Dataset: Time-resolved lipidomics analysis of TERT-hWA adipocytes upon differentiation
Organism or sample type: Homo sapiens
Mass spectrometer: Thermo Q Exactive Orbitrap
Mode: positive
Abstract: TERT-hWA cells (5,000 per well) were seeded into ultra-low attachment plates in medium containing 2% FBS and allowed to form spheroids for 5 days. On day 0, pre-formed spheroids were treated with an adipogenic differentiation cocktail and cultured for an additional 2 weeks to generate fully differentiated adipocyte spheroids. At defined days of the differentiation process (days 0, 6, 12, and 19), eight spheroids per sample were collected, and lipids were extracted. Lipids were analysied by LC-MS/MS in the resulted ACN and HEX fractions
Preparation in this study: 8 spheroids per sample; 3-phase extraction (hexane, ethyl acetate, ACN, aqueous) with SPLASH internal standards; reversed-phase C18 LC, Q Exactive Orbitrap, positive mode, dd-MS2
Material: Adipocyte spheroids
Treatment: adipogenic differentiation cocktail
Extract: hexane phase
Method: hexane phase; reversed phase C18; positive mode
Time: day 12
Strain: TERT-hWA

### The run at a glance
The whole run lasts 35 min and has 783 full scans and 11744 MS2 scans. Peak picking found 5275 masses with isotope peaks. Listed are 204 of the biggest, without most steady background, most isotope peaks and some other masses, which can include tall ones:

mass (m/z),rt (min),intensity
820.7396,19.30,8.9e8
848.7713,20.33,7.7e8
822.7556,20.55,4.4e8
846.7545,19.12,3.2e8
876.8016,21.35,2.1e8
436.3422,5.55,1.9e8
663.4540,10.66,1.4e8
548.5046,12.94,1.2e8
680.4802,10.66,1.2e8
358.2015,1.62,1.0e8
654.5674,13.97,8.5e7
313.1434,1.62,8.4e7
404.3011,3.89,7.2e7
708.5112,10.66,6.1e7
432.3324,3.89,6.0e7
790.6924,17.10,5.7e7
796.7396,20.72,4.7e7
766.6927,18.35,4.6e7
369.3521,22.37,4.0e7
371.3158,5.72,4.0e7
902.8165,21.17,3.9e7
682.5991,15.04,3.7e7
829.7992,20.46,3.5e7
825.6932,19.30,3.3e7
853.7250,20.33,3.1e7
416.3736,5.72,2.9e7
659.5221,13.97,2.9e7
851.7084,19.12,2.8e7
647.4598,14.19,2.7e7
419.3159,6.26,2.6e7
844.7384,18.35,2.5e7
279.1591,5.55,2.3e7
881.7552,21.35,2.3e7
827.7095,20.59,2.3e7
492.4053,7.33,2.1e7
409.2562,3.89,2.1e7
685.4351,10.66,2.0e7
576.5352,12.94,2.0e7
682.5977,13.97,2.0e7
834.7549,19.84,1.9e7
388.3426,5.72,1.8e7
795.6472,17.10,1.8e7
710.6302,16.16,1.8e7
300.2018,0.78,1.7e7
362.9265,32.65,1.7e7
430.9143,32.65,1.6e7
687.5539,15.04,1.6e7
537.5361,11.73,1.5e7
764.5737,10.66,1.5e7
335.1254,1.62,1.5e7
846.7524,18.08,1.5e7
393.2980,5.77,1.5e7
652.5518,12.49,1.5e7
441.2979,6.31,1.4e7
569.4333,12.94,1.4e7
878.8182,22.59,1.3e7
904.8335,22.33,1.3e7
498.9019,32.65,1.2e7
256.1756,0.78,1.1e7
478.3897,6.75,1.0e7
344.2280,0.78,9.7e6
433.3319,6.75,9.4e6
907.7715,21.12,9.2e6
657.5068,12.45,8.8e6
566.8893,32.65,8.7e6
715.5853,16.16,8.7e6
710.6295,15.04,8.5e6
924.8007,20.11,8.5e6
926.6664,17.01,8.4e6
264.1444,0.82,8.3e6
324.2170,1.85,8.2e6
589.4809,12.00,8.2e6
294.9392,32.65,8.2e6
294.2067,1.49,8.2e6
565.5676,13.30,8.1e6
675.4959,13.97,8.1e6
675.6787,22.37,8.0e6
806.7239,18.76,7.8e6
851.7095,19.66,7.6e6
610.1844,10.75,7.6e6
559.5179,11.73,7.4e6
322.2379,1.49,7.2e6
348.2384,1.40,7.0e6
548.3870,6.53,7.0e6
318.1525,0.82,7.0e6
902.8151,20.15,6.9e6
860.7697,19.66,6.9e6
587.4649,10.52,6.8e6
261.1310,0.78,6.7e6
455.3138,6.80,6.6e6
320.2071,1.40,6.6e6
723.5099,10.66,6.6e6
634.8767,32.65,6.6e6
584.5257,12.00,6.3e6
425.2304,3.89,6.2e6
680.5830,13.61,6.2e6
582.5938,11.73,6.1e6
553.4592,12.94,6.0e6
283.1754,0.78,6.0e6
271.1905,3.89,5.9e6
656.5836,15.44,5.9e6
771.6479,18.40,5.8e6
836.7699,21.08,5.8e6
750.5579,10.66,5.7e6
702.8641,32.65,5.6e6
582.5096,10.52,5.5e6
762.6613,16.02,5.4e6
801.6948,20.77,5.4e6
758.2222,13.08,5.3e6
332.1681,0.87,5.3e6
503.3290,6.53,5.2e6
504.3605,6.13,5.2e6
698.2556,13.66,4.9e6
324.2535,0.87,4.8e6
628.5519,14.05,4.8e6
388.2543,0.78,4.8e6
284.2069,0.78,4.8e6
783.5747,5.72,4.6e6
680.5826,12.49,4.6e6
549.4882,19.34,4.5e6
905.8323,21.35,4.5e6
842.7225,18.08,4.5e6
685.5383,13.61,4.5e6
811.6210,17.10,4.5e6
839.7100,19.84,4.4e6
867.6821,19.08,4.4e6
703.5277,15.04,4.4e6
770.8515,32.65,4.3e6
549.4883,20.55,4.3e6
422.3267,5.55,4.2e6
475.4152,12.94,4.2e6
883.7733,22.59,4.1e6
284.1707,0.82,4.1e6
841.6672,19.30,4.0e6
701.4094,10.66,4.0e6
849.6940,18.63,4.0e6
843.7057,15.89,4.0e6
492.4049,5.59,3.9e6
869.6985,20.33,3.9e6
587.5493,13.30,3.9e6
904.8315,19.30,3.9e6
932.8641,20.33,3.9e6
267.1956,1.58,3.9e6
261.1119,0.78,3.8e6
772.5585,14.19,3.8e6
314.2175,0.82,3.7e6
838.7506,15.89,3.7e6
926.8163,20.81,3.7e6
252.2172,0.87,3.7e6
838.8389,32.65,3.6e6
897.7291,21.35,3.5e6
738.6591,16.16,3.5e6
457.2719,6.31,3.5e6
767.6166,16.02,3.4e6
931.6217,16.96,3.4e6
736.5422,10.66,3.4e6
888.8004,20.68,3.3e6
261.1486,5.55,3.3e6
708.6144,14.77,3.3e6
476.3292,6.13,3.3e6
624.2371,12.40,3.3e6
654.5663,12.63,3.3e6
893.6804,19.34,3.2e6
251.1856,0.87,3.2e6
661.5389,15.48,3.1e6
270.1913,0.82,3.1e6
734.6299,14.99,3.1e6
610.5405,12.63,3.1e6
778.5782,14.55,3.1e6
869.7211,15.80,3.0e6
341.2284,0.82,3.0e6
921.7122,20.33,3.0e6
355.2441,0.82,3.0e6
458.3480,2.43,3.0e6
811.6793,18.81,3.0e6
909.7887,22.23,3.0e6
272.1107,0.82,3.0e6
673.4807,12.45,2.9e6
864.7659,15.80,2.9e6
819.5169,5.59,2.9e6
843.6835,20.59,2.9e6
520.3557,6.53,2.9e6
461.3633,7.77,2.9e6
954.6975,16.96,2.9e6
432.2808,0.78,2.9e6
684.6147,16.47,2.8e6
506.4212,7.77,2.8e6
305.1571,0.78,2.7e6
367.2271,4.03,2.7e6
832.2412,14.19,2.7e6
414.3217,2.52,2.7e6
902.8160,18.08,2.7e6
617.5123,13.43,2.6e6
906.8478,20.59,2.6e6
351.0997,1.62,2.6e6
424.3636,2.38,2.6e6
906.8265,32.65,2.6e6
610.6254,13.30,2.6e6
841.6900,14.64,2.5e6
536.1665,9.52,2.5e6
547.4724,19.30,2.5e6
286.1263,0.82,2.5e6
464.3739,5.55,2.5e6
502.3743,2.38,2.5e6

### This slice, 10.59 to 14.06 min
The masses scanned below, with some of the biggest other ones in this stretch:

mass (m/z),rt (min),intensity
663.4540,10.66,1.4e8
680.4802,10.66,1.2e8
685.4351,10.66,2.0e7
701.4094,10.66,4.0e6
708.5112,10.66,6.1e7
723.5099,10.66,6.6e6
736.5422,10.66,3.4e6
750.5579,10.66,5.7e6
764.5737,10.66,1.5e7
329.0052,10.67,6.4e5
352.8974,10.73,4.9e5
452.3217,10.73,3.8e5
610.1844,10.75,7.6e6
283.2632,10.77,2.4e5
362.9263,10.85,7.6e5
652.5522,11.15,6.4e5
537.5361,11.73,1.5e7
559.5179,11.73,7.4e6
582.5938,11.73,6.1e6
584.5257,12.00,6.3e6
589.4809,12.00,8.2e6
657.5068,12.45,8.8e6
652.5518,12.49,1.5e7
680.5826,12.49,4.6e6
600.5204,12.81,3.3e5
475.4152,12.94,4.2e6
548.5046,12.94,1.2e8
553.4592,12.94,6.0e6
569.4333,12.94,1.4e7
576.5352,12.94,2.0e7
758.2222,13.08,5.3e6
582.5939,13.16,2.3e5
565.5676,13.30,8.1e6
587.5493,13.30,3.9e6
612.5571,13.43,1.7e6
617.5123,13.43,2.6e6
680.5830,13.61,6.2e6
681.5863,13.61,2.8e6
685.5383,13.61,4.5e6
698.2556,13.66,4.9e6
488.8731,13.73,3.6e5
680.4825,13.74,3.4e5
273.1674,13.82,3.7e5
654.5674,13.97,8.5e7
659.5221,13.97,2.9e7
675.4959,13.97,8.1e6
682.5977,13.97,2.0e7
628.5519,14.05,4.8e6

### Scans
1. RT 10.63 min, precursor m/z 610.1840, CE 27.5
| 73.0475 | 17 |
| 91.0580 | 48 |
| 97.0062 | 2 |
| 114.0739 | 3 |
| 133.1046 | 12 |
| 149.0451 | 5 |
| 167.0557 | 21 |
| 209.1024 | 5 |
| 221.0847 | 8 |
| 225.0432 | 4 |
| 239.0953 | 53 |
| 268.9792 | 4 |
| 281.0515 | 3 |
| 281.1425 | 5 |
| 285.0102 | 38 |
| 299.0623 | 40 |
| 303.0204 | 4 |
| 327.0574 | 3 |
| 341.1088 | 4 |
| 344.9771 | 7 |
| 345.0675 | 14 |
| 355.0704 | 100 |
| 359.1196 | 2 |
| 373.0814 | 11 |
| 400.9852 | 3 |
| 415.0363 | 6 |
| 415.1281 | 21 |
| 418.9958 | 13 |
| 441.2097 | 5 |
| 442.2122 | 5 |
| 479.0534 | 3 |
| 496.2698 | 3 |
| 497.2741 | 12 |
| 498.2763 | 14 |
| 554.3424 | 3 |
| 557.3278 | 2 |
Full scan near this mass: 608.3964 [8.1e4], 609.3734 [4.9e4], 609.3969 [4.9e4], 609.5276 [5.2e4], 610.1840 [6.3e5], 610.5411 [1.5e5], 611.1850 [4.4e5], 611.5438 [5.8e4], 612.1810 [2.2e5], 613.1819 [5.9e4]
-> Reads as siloxane background ion.

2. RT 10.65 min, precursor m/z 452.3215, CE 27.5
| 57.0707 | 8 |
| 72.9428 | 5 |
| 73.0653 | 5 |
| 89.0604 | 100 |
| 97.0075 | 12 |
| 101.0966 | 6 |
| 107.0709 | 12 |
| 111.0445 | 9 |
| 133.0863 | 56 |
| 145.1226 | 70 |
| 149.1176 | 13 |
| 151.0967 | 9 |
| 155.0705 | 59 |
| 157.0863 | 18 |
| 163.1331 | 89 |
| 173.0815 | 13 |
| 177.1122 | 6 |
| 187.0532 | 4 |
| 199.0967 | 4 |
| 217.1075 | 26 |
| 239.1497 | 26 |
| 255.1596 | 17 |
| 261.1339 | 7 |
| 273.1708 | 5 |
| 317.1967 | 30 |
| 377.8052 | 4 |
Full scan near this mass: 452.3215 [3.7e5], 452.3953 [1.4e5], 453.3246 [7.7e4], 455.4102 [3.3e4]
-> Likely Bis[2-(2-butoxyethoxy)ethyl] hexandioate, CCCCOCCOCCOC(=O)CCCCC(=O)OCCOCCOCCCC (C22H42O8, [M+NH4]+).
Ranked candidates for C22H42O8 [M+NH4]+:
Bis[2-(2-butoxyethoxy)ethyl] hexandioate, CCCCOCCOCCOC(=O)CCCCC(=O)OCCOCCOCCCC 0.72
not listed 0.28
Peak assignments:
57.0707 C4H9+ (piece *CCCC)
73.0653 C4H9O+ (piece *OCCCC)
89.0604 C4H9O2+
101.0966 C6H13O+ (piece *CCOCCCC)
107.0709 C4H11O3+
111.0445 C6H7O2+
133.0863 C6H13O3+
145.1226 C8H17O2+ (piece *CCOCCOCCCC)
149.1176 C7H17O3+
151.0967 C6H15O4+
155.0705 C8H11O3+
157.0863 C8H13O3+
163.1331 C8H19O3+ (piece *OCCOCCOCCCC)
173.0815 C8H13O4+
177.1122 C8H17O4+
199.0967 C10H15O4+
217.1075 C10H17O5+
239.1497 C10H23O6+

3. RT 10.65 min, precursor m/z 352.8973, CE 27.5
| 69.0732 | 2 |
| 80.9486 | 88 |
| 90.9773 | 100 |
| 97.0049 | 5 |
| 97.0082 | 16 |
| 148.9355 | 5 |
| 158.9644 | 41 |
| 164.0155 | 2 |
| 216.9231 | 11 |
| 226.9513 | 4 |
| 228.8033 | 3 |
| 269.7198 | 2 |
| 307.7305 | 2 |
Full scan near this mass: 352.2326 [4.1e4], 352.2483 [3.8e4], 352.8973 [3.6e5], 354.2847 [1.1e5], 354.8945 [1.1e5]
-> Reads as inorganic or metal-containing ion.

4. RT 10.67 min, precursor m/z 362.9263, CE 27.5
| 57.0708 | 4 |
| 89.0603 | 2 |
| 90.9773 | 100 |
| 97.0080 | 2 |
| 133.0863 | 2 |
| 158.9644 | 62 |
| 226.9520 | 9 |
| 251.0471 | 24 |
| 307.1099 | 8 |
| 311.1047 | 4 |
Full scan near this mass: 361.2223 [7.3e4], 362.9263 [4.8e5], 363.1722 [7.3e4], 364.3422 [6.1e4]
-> Reads as salt cluster ion.

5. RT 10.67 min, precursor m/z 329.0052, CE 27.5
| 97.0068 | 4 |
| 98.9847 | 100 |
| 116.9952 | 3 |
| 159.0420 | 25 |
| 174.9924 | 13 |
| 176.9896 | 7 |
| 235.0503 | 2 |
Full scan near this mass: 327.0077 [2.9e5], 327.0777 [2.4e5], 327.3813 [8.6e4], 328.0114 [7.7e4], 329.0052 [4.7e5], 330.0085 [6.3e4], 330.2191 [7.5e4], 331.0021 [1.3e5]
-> Ion formula probably C9H19Cl3O4P+. The selected precursor is its M+2 isotope peak.

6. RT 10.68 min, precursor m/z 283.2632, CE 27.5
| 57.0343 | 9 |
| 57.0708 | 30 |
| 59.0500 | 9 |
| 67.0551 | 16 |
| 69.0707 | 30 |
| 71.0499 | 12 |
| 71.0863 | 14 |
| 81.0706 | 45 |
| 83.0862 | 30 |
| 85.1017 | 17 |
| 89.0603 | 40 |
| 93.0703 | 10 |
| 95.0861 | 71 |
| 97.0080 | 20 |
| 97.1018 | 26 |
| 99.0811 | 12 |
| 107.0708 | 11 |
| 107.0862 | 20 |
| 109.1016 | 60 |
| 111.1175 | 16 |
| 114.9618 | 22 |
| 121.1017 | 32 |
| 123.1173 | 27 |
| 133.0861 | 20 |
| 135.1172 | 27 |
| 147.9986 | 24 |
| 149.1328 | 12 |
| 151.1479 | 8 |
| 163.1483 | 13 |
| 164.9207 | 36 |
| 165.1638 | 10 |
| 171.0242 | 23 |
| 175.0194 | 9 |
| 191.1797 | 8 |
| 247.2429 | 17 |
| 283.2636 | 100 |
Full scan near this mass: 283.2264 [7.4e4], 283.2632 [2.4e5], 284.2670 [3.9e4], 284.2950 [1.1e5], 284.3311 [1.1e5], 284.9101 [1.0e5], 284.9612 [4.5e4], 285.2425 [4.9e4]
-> C18H35O2+; most likely C18H34O2 as [M+H]+. No structure assigned.
Peak assignments:
57.0343 C3H5O+
57.0708 C4H9+
59.0500 C3H7O+
67.0551 C5H7+
69.0707 C5H9+
71.0499 C4H7O+
71.0863 C5H11+
81.0706 C6H9+
83.0862 C6H11+
85.1017 C6H13+ loss of C12H22O2
93.0703 C7H9+
95.0861 C7H11+ loss of C11H24O2
97.1018 C7H13+ loss of C11H22O2
99.0811 C6H11O+ loss of C12H24O
107.0862 C8H11+
109.1016 C8H13+ loss of C10H22O2
111.1175 C8H15+ loss of C10H20O2
121.1017 C9H13+
123.1173 C9H15+ loss of C9H20O2
135.1172 C10H15+
149.1328 C11H17+
151.1479 C11H19+ loss of C7H16O2
165.1638 C12H21+ loss of C6H14O2
247.2429 C18H31+ loss of 2 H2O
283.2636 C18H35O2+ (precursor)

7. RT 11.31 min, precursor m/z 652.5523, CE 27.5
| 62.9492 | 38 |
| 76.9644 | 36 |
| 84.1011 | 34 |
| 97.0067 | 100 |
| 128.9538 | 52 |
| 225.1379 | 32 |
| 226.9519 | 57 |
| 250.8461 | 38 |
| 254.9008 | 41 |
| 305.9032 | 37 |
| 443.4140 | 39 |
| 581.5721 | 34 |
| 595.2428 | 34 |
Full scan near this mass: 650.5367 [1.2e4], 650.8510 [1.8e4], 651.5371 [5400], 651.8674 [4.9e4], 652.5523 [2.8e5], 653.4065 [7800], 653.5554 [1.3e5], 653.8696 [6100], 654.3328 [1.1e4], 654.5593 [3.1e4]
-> Reads as inorganic or metal-containing ion.

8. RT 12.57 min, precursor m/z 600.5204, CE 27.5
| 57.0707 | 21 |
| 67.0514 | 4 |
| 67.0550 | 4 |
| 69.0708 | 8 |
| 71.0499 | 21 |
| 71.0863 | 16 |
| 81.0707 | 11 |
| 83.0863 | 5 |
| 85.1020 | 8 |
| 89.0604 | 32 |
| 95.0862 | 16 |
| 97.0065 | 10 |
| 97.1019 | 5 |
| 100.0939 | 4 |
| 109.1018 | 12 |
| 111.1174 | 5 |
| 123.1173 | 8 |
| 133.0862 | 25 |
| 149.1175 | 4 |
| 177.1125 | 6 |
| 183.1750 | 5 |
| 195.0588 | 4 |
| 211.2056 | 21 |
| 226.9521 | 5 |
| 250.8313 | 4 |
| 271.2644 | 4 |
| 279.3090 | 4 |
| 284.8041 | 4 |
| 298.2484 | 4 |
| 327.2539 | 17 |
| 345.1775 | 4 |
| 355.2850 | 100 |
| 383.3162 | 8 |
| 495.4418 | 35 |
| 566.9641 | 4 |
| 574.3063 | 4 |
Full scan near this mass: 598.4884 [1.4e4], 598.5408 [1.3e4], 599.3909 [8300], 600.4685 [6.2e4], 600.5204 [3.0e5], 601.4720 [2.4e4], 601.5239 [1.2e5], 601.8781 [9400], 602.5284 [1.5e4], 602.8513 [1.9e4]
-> C35H70NO6+; most likely C35H66O6 as [M+NH4]+. No structure assigned. Class: Glycerolipids.
Peak assignments:
57.0707 C4H9+
67.0550 C5H7+
69.0708 C5H9+
71.0499 C4H7O+
71.0863 C5H11+
81.0707 C6H9+
83.0863 C6H11+
85.1020 C6H13+
95.0862 C7H11+
97.1019 C7H13+
109.1018 C8H13+
111.1174 C8H15+
123.1173 C9H15+
183.1750 C12H23O+
211.2056 C14H27O+
271.2644 C17H35O2+
327.2539 C19H35O4+
355.2850 C21H39O4+
383.3162 C23H43O4+
495.4418 C31H59O4+ loss of C4H11NO2

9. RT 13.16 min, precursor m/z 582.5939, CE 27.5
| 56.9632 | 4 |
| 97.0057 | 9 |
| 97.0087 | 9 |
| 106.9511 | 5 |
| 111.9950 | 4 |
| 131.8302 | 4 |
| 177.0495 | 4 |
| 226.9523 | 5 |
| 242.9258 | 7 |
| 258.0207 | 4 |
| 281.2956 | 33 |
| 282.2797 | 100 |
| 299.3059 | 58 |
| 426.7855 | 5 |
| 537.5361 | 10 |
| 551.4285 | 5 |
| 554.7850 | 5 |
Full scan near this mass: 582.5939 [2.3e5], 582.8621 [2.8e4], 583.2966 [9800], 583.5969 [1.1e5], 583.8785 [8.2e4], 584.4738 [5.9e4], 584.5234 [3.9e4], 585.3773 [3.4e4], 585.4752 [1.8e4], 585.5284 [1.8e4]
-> Ion formula C36H76N3O2+; adduct and structure open. Another ion of the same compound would help confirm this.
Peak assignments:
281.2956 C18H37N2+
282.2797 C18H36NO+
299.3059 C18H39N2O+
537.5361 C34H69N2O2+ loss of C2H7N

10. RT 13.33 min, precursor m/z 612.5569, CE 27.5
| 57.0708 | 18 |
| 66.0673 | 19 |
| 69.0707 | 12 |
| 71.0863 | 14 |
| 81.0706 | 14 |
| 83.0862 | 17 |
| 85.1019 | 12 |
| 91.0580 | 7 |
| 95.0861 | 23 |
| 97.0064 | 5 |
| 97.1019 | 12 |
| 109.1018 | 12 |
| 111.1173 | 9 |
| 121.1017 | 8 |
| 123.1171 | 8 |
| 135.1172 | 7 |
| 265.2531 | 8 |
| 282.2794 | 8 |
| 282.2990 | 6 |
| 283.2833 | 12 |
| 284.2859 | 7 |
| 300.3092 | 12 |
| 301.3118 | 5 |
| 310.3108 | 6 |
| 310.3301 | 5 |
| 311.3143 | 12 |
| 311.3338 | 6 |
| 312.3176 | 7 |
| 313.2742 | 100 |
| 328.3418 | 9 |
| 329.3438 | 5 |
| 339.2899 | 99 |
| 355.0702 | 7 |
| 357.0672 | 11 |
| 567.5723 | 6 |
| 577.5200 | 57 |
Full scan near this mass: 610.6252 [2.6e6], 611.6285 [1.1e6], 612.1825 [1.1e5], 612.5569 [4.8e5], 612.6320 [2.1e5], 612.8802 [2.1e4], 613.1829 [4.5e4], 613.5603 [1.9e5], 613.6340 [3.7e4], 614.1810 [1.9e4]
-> The fragments point to diacylglycerol: DG 16:0_18:1, C37H70O5, [M+NH4]+.
Peak assignments:
57.0708 C4H9+
69.0707 C5H9+
71.0863 C5H11+
81.0706 C6H9+
83.0862 C6H11+
85.1019 C6H13+
95.0861 C7H11+
97.1019 C7H13+
109.1018 C8H13+
111.1173 C8H15+
121.1017 C9H13+
123.1171 C9H15+
135.1172 C10H15+
265.2531 C18H33O+
282.2794 C18H36NO+
310.3108 C20H40NO+
313.2742 C19H37O3+
329.3438 C21H45O2+
339.2899 C21H39O3+
577.5200 C37H69O4+ loss of H2O + NH3

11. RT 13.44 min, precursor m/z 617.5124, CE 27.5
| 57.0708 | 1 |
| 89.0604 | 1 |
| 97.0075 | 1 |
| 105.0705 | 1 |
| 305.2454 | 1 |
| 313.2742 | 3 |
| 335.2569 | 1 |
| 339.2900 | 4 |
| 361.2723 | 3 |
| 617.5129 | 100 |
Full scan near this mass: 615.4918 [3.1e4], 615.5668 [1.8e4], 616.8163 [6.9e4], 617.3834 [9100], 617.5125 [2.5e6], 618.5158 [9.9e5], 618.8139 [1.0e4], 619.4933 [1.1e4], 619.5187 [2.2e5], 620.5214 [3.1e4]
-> Appears at about the same time as scan 10, and together they fit one molecule, C37H70O5, as [M+NH4]+ there and [M+Na]+ here. That would make the ion C37H70NaO5+.
Peak assignments:
57.0708 C4H9+
105.0705 C8H9+
305.2454 C18H34NaO2+
313.2742 C19H37O3+
335.2569 C19H36NaO3+
361.2723 C21H38NaO3+
617.5129 C37H70NaO5+ (precursor)

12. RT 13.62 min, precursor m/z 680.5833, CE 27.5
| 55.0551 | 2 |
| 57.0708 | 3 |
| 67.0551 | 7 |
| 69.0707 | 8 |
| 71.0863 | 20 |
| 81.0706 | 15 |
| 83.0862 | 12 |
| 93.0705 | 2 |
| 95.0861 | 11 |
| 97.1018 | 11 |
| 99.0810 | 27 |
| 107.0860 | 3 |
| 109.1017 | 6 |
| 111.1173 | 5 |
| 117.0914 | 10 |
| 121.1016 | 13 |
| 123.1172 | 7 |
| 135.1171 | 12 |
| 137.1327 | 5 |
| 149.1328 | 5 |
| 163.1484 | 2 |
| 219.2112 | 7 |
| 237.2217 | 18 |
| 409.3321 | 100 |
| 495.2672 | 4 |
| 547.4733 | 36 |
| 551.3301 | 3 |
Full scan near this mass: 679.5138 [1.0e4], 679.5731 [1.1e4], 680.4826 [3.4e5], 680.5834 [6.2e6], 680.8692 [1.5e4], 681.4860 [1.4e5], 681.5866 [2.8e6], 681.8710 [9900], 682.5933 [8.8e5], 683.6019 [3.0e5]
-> triacylglycerol; TG 38:2; C41H74O6; [M+NH4]+. Only the total of carbons and double bonds is known.
Peak assignments:
67.0551 C5H7+
69.0707 C5H9+
71.0863 C5H11+
81.0706 C6H9+
83.0862 C6H11+
95.0861 C7H11+
97.1018 C7H13+
99.0810 C6H11O+
109.1017 C8H13+
111.1173 C8H15+
117.0914 C6H13O2+
121.1016 C9H13+
123.1172 C9H15+
135.1171 C10H15+
137.1327 C10H17+
149.1328 C11H17+
219.2112 C16H27+
237.2217 C16H29O+
409.3321 C25H45O4+
547.4733 C35H63O4+ loss of C6H15NO2

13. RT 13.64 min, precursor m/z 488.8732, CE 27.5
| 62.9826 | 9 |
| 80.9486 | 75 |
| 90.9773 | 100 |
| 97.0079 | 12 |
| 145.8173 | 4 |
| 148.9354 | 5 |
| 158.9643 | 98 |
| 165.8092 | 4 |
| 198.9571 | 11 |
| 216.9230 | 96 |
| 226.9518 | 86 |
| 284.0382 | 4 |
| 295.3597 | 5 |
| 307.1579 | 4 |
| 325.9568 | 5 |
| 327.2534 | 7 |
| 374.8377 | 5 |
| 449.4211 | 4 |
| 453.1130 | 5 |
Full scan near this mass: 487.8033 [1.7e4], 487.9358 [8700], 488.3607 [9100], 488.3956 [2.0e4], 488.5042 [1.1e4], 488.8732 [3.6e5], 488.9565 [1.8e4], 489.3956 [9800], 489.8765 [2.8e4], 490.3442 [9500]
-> Reads as inorganic or metal-containing ion.

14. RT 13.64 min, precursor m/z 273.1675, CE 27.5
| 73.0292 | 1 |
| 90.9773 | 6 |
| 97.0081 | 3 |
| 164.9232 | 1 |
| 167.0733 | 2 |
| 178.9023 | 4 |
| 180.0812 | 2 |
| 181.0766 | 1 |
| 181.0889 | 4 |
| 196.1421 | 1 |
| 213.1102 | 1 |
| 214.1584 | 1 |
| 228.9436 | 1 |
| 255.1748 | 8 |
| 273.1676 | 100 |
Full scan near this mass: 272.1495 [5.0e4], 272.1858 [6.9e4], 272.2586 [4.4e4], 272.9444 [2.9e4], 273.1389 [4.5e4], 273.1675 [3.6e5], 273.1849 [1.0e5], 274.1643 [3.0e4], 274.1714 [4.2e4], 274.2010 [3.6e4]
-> Ion formula C12H26NaO5+; adduct and structure open. Another ion of the same compound would help confirm this.

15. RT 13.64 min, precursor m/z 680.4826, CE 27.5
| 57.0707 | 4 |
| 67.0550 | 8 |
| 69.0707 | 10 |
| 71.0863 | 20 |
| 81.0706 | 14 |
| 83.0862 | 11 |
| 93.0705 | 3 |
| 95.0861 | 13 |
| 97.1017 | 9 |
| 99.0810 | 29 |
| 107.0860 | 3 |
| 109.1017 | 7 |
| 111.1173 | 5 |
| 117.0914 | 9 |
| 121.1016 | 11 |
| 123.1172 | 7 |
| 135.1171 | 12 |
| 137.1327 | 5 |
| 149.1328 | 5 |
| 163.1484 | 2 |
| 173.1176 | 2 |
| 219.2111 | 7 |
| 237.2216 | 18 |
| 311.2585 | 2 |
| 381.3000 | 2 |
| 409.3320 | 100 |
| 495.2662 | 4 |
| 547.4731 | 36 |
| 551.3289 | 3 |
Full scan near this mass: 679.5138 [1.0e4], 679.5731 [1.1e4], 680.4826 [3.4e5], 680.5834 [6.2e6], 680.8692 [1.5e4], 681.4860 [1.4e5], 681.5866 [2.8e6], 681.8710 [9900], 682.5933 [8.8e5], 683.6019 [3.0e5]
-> Ion formula C42H67NO4P+; adduct and structure open. Another ion of the same compound would help confirm this. The spectrum may be mixed.

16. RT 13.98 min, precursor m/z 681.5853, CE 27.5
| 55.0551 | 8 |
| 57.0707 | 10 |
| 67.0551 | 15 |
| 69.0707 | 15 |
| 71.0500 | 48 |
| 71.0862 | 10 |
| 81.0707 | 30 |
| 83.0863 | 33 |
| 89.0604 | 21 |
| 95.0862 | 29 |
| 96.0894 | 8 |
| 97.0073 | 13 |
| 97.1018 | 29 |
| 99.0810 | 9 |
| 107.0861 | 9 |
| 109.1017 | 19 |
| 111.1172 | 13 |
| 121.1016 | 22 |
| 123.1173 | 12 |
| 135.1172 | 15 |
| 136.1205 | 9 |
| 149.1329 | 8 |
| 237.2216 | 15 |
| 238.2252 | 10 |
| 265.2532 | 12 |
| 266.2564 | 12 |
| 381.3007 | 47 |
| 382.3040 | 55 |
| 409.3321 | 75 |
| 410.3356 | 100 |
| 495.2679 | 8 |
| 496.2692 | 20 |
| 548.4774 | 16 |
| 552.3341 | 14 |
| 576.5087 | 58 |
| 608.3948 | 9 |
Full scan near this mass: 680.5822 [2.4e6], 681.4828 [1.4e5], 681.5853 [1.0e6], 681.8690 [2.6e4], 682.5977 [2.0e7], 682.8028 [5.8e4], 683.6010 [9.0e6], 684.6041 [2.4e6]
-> Ion formula C41H78NO6+; adduct and structure open. Class: Glycerolipids. The selected precursor is its M+1 isotope peak.

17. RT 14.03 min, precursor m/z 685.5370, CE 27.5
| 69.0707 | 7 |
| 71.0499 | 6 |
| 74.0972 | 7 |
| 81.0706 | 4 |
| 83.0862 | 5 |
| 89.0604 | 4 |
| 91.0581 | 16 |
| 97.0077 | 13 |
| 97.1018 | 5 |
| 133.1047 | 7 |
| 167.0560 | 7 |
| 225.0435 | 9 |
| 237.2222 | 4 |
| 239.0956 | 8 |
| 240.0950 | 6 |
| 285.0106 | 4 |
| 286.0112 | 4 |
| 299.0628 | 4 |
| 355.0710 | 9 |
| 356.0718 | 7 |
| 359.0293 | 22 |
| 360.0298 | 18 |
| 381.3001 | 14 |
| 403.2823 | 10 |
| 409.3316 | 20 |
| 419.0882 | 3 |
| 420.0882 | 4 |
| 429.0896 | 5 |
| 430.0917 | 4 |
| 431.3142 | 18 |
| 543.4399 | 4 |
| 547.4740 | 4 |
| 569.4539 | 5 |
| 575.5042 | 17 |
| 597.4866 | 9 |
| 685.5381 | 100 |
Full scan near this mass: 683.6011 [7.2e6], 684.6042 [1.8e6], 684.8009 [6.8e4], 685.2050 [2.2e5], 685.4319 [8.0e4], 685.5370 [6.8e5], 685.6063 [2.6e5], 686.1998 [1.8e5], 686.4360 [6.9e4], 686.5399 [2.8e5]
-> This mass peaks at the same time as that of scan 12, and together they fit one molecule, C41H74O6, as [M+NH4]+ there and [M+Na]+ here. The ion is then C41H74NaO6+.

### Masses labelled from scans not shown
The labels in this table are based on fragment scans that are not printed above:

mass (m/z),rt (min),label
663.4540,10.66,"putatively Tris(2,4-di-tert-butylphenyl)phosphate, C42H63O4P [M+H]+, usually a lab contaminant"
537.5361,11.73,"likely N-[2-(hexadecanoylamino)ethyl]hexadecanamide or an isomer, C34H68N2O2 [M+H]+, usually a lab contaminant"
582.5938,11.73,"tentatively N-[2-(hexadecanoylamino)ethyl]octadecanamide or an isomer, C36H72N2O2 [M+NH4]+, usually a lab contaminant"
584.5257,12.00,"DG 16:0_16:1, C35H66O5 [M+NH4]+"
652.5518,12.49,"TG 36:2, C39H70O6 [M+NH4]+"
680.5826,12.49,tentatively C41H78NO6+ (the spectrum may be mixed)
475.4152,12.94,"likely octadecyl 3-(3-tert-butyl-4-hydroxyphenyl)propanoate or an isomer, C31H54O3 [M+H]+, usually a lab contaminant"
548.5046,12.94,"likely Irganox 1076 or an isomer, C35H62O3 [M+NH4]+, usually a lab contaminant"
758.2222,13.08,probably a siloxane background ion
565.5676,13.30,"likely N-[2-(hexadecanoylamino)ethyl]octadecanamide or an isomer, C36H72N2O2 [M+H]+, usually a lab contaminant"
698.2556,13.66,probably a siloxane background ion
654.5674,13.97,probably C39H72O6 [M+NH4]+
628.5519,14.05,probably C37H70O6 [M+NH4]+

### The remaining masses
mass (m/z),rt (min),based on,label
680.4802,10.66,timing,"probably [M+NH4]+ of the molecule that gives 663.4540 (putatively Tris(2,4-di-tert-butylphenyl)phosphate), usually a lab contaminant"
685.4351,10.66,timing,"probably [M+Na]+ of the molecule that gives 663.4540 (putatively Tris(2,4-di-tert-butylphenyl)phosphate), usually a lab contaminant"
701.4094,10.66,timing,"probably [M+K]+ of the molecule that gives 663.4540 (putatively Tris(2,4-di-tert-butylphenyl)phosphate), usually a lab contaminant"
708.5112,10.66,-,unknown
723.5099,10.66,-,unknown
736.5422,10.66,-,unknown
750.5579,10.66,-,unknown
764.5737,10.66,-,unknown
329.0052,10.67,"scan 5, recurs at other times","perhaps an isotope peak of C9H19Cl3O4P+ (perhaps background, or a peak's tail)"
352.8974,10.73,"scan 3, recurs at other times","probably an inorganic or metal-containing ion (perhaps background, or a peak's tail)"
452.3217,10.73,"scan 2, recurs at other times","likely Bis[2-(2-butoxyethoxy)ethyl] hexandioate, C22H42O8 [M+NH4]+, usually a lab contaminant (perhaps background, or a peak's tail)"
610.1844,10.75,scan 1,probably a siloxane background ion
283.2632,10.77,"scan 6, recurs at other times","probably C18H34O2 [M+H]+ (perhaps background, or a peak's tail)"
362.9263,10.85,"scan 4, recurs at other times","probably a salt cluster ion (perhaps background, or a peak's tail)"
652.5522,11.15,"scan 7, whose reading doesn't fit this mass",unknown
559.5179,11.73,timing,"probably [M+Na]+ of the molecule that gives 537.5361 (likely N-[2-(hexadecanoylamino)ethyl]hexadecanamide or an isomer), usually a lab contaminant"
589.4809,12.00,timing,probably [M+Na]+ of the molecule that gives 584.5257 (DG 16:0_16:1)
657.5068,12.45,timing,probably [M+Na]+ of the molecule that gives 652.5518 (TG 36:2)
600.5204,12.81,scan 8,probably C35H66O6 [M+NH4]+
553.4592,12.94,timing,"probably [M+Na]+ of the molecule that gives 548.5046 (likely Irganox 1076 or an isomer), usually a lab contaminant"
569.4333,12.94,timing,"probably [M+K]+ of the molecule that gives 548.5046 (likely Irganox 1076 or an isomer), usually a lab contaminant"
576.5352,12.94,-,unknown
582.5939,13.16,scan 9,probably C36H76N3O2+
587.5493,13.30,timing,"probably [M+Na]+ of the molecule that gives 565.5676 (likely N-[2-(hexadecanoylamino)ethyl]octadecanamide or an isomer), usually a lab contaminant"
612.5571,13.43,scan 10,"DG 16:0_18:1, C37H70O5 [M+NH4]+"
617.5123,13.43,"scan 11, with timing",probably [M+Na]+ of the molecule that gives 612.5571 (DG 16:0_18:1)
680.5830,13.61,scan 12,"TG 38:2, C41H74O6 [M+NH4]+"
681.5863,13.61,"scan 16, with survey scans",probably an isotope peak of 680.5830
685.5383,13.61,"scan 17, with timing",probably [M+Na]+ of the molecule that gives 680.5830 (TG 38:2)
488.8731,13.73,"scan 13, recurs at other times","probably an inorganic or metal-containing ion (perhaps background, or a peak's tail)"
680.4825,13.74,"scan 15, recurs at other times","probably C42H67NO4P+ (the spectrum may be mixed) (perhaps background, or a peak's tail)"
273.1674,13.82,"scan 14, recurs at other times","probably C12H26NaO5+ (perhaps background, or a peak's tail)"
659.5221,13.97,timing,probably [M+Na]+ of the molecule that gives 654.5674 (C39H72O6)
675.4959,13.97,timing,probably [M+K]+ of the molecule that gives 654.5674 (C39H72O6)
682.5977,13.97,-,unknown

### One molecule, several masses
- At 10.66 min, 4 masses probably come from one molecule, putatively Tris(2,4-di-tert-butylphenyl)phosphate (C42H63O4P), usually a lab contaminant: 663.4540 [M+H]+, 685.4351 [M+Na]+, 680.4802 [M+NH4]+ and 701.4094 [M+K]+.
- At 11.73 min, 2 masses probably come from one molecule, likely N-[2-(hexadecanoylamino)ethyl]hexadecanamide or an isomer (C34H68N2O2), usually a lab contaminant: 537.5361 [M+H]+ and 559.5179 [M+Na]+.
- At 12.00 min, 2 masses probably come from one molecule, DG 16:0_16:1 (C35H66O5): 584.5257 [M+NH4]+ and 589.4809 [M+Na]+.
- At 12.49 min, 2 masses probably come from one molecule, TG 36:2 (C39H70O6): 652.5518 [M+NH4]+ and 657.5068 [M+Na]+.
- At 12.94 min, 3 masses probably come from one molecule, likely Irganox 1076 or an isomer (C35H62O3), usually a lab contaminant: 548.5046 [M+NH4]+, 553.4592 [M+Na]+ and 569.4333 [M+K]+.
- At 13.30 min, 2 masses probably come from one molecule, likely N-[2-(hexadecanoylamino)ethyl]octadecanamide or an isomer (C36H72N2O2), usually a lab contaminant: 565.5676 [M+H]+ and 587.5493 [M+Na]+.
- At 13.43 min, 2 masses probably come from one molecule, DG 16:0_18:1 (C37H70O5): 612.5571 [M+NH4]+ and 617.5123 [M+Na]+.
- At 13.61 min, 2 masses probably come from one molecule, TG 38:2 (C41H74O6): 680.5830 [M+NH4]+ and 685.5383 [M+Na]+.
- At 13.97 min, 3 masses probably come from one molecule, C39H72O6: 654.5674 [M+NH4]+, 659.5221 [M+Na]+ and 675.4959 [M+K]+.